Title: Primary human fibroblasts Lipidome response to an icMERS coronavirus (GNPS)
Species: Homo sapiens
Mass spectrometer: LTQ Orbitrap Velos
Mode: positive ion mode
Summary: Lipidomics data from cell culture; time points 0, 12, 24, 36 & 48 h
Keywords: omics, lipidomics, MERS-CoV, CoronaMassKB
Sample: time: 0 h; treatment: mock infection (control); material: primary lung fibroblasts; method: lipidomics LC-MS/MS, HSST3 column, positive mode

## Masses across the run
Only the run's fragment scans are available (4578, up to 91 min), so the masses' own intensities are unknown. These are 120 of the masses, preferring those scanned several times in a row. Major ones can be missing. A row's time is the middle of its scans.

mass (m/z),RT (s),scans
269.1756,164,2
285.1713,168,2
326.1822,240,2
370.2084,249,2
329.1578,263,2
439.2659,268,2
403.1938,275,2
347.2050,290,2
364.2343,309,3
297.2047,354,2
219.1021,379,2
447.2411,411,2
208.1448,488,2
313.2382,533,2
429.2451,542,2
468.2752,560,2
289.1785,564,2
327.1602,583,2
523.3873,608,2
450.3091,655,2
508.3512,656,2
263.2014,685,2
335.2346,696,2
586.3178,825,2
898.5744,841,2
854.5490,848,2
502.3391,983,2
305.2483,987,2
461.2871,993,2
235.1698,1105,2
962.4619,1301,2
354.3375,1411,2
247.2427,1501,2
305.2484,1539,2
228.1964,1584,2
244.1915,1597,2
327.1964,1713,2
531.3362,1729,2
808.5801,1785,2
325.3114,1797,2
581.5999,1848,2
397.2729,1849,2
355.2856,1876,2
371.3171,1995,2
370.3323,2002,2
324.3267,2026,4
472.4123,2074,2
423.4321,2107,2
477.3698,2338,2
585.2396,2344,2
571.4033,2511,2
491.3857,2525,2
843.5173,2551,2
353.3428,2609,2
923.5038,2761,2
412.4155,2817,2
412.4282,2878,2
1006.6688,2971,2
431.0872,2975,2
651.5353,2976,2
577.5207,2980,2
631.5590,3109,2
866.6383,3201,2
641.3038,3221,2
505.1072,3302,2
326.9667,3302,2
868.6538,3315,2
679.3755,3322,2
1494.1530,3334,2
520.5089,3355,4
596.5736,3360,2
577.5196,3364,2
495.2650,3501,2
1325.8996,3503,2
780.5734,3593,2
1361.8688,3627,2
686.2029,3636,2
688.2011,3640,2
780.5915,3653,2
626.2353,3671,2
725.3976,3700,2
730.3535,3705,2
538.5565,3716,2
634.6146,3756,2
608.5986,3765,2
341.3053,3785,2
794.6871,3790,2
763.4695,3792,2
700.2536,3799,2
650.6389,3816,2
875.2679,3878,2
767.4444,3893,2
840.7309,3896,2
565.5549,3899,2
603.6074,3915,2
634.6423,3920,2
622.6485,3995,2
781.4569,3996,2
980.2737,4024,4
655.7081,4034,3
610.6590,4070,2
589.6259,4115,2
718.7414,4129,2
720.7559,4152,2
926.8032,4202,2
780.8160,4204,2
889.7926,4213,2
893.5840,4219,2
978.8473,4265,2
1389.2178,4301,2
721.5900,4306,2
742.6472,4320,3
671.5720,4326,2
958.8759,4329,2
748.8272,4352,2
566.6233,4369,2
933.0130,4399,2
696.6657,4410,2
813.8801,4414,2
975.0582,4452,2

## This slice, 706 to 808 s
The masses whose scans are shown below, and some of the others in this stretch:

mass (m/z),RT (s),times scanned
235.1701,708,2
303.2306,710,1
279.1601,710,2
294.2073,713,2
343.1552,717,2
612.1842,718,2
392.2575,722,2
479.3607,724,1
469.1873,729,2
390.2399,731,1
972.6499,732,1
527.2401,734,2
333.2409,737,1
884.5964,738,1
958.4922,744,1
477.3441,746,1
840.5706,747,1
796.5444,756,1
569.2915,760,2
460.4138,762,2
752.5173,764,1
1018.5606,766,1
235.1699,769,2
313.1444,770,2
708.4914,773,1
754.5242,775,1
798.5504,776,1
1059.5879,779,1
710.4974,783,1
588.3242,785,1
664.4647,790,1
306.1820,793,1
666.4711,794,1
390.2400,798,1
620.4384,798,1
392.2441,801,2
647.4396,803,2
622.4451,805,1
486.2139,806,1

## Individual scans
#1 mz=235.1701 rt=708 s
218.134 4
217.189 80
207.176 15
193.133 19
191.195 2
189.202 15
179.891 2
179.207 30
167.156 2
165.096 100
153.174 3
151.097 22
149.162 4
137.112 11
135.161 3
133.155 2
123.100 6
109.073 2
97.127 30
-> Composition C15H23O2+; not identified further. This scan alone may not settle the call. Some main peaks are unassigned, so the spectrum may be mixed.

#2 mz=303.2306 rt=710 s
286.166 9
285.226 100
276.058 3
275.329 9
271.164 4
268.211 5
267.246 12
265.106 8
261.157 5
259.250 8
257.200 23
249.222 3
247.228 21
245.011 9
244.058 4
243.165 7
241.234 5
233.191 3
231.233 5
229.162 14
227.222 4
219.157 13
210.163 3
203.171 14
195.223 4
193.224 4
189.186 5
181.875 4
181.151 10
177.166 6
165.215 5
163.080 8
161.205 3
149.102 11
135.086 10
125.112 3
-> Tentative composition C18H32NaO2+. This ion alone may not settle the call. Some main peaks are unassigned, so the spectrum may be mixed.

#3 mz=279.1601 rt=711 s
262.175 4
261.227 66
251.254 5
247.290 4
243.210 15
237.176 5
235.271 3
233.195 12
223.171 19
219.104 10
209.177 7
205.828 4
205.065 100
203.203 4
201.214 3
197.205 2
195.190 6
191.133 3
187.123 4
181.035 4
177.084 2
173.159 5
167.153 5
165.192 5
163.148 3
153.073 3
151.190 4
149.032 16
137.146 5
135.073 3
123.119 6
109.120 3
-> Composition C16H23O4+; not identified further. This scan alone may not settle the call. Some main peaks are unassigned, so the spectrum may be mixed.

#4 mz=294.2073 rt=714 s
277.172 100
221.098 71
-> Composition C17H28NO3+; not identified further. This scan alone may not settle the call. Some main peaks are unassigned, so the spectrum may be mixed.

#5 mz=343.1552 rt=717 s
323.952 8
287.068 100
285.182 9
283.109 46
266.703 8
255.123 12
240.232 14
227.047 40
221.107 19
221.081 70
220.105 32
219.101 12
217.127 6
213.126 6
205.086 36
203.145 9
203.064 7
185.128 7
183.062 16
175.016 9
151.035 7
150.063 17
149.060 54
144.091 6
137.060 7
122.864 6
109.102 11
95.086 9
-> Reads as calcium adduct ion (CaC14H27N2O5+). Estimated probability 0.51.

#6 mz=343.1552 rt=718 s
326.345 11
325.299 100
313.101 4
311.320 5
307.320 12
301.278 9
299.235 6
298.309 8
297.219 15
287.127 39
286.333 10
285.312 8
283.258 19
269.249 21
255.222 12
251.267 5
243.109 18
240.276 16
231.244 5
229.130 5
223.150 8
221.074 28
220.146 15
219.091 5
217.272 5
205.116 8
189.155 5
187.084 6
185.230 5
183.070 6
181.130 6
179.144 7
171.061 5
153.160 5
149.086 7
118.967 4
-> Tentative composition C20H23O5+. Some main peaks are unassigned, so the spectrum may be mixed.

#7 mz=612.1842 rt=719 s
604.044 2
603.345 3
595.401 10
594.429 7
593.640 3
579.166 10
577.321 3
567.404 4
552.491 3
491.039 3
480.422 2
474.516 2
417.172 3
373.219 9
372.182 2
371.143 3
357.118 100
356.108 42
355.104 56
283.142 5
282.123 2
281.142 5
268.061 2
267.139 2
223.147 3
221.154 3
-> Ranked ion formulas (unconfirmed): C27H35NO13P+ 0.08. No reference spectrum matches.

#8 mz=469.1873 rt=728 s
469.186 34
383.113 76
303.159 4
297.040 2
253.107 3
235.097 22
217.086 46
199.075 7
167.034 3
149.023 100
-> Tentative composition C26H29O8+. Estimated probability 0.58.
Annotated peaks: 469.186 precursor | 383.113 C21H19O7+ loss of C5H10O | 303.159 C18H23O4+ loss of C8H6O4 | 235.097 C13H15O4+ | 217.086 C13H13O3+ | 199.075 C13H11O2+ | 149.023 C8H5O3+

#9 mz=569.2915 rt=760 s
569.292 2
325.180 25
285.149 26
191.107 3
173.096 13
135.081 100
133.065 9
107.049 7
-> [M+H]+ of C36H40O6; a weak lead is CC(C)(c1ccc(O)cc1)c1ccc(OCC(O)COc2ccc(C(C)(C)c3ccc(OCC4CO4)cc3)cc2)cc1 or something close to it. Estimated probability 0.51. Likely class: Benzene and substituted derivatives.
Annotated peaks: 569.292 precursor | 325.180 C21H25O3+ | 285.149 C18H21O3+ | 173.096 C12H13O+ | 135.081 C9H11O+ | 133.065 C9H9O+ | 107.049 C7H7O+

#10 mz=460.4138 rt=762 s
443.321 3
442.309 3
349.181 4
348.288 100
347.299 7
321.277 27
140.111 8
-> Ranked ion formulas (unconfirmed): C30H54NO2+ 0.55. Top candidate: [M+H]+ of C30H53NO2. Assuming C30H54NO2+: fragments: 348.288 C22H38NO2+, 321.277 C21H37O2+. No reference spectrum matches.

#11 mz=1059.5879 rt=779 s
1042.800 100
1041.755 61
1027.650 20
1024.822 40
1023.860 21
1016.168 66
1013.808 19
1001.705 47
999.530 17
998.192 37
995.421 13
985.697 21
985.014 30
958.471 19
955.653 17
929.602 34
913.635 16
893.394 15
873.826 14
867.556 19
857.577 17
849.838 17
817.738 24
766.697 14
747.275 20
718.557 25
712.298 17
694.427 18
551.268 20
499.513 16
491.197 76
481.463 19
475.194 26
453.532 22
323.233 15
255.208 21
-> Tentative composition C52H87N2O20+. This ion alone may not settle the call. Some main peaks are unassigned, so the spectrum may be mixed.

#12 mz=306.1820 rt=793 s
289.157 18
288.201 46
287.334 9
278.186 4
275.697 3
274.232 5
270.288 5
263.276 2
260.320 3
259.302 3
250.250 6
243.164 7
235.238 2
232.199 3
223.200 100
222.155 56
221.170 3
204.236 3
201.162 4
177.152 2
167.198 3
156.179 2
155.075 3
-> Tentative composition C16H24N3O3+. This scan alone may not settle the call.

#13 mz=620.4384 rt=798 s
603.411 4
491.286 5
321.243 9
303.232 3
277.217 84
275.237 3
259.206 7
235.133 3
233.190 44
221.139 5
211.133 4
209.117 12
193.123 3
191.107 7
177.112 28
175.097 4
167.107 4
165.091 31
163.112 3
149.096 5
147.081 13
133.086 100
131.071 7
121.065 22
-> [M+NH4]+ of C32H58O10; a weak lead is CCCCCCCCc1ccc(OCCOCCOCCOCCOCCOCCOCCOCCOCCO)cc1 or something close to it. Estimated probability 0.52. Likely class: Benzene and substituted derivatives.
Annotated peaks: 603.411 C32H59O10+ loss of NH3 | 491.286 C24H43O10+ loss of C8H19N | 321.243 C20H33O3+ | 277.217 C18H29O2+ | 259.206 C18H27O+ | 233.190 C16H25O+ | 221.139 C10H21O5+ | 209.117 C12H17O3+ | 191.107 C12H15O2+ | 177.112 C8H17O4+ | 165.091 C10H13O2+ | 149.096 C10H13O+ | 147.081 C10H11O+ | 133.086 C6H13O3+ | 131.071 C6H11O3+ | 121.065 C8H9O+

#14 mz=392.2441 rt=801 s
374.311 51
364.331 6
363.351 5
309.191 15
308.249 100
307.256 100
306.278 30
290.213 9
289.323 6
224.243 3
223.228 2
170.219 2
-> Tentative composition C22H34NO5+. This scan alone may not settle the call. Some main peaks are unassigned, so the spectrum may be mixed.

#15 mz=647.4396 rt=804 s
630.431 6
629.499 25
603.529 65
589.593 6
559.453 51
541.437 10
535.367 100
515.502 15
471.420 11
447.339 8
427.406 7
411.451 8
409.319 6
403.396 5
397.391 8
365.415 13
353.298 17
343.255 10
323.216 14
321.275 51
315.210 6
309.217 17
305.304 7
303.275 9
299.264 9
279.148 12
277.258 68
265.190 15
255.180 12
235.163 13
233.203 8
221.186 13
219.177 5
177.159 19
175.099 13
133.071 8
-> Composition C34H63O11+; not identified further. This scan alone may not settle the call. Some main peaks are unassigned, so the spectrum may be mixed.

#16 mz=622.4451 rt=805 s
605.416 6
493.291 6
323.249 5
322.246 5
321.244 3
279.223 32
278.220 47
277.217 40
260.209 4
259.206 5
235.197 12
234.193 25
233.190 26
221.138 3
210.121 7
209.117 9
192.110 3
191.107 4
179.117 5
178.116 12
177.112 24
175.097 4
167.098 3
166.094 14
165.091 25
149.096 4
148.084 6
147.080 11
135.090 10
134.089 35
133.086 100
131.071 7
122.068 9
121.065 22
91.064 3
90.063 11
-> Ion C32H62NO10+, likely [M+NH4]+ of C32H58O10; structure open. The selected precursor is its M+2 isotope peak. Estimated probability 0.77.

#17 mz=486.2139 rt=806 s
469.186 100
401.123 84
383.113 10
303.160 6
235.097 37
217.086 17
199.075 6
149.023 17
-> Ion C26H32NO8+, likely [M+NH4]+ of C26H28O8; structure open. Estimated probability 0.79.
Possible structures for C26H28O8 [M+NH4]+ (probability): 17% CC1(C)COC(=O)c2cccc(c2)C(=O)OCC(C)(C)COC(=O)c2cccc(c2)C(=O)OC1 | 16% CC1(C)COC(=O)c2ccc(cc2)C(=O)OCC(C)(C)COC(=O)c2ccc(cc2)C(=O)OC1 | 15% O=C1OCCCCCOC(=O)c2ccc(cc2)C(=O)OCCCCCOC(=O)c2ccc1cc2 | 4% CC1(C)COC(=O)c2ccccc2C(=O)OCC(C)(C)COC(=O)c2ccccc2C(=O)OC1 | 48% something else
Annotated peaks: 469.186 C26H29O8+ loss of NH3 | 401.123 C21H21O8+ loss of C5H11N | 383.113 C21H19O7+ loss of C5H13NO | 303.160 C18H23O4+ loss of C8H9NO4 | 235.097 C13H15O4+ | 217.086 C13H13O3+ | 199.075 C13H11O2+ | 149.023 C8H5O3+

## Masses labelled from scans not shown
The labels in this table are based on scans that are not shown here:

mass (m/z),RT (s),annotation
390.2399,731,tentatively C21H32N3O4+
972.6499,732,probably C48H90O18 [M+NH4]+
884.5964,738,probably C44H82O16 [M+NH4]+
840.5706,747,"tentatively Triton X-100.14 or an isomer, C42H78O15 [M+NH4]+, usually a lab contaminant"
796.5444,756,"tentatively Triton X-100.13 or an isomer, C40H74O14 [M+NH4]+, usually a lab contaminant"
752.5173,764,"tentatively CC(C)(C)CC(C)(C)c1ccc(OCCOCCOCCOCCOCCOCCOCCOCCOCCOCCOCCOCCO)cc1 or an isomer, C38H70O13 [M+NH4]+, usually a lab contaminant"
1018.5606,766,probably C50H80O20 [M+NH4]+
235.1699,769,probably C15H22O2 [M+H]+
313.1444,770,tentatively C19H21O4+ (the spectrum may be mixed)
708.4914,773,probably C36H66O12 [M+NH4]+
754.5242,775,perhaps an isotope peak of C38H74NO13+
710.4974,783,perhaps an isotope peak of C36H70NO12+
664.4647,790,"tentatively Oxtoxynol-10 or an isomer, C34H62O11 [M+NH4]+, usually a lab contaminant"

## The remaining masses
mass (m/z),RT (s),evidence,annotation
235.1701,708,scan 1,probably C15H23O2+ (the spectrum may be mixed)
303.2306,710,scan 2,tentatively C18H32NaO2+ (the spectrum may be mixed)
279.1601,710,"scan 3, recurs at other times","probably C16H23O4+ (the spectrum may be mixed) (perhaps background, or a peak's tail)"
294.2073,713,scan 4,probably C17H28NO3+ (the spectrum may be mixed)
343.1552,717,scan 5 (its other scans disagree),probably a calcium adduct ion
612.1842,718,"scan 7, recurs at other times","unknown (perhaps background, or a peak's tail)"
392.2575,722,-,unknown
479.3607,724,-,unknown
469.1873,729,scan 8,tentatively C26H29O8+
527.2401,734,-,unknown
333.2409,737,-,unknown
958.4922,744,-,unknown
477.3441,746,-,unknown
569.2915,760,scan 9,"tentatively CC(C)(c1ccc(O)cc1)c1ccc(OCC(O)COc2ccc(C(C)(C)c3ccc(OCC4CO4)cc3)cc2)cc1 or an isomer, C36H40O6 [M+H]+, usually a lab contaminant"
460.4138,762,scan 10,unknown
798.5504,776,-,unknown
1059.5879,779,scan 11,tentatively C52H87N2O20+ (the spectrum may be mixed)
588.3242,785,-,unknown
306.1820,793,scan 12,tentatively C16H24N3O3+
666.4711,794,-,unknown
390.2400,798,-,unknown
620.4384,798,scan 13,"tentatively CCCCCCCCc1ccc(OCCOCCOCCOCCOCCOCCOCCOCCOCCO)cc1 or an isomer, C32H58O10 [M+NH4]+, usually a lab contaminant"
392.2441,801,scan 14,tentatively C22H34NO5+ (the spectrum may be mixed)
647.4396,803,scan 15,"probably C34H63O11+ (the spectrum may be mixed), in a PEG-type series, so probably a contaminant"
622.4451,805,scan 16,perhaps an isotope peak of C32H62NO10+
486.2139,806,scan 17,probably C26H28O8 [M+NH4]+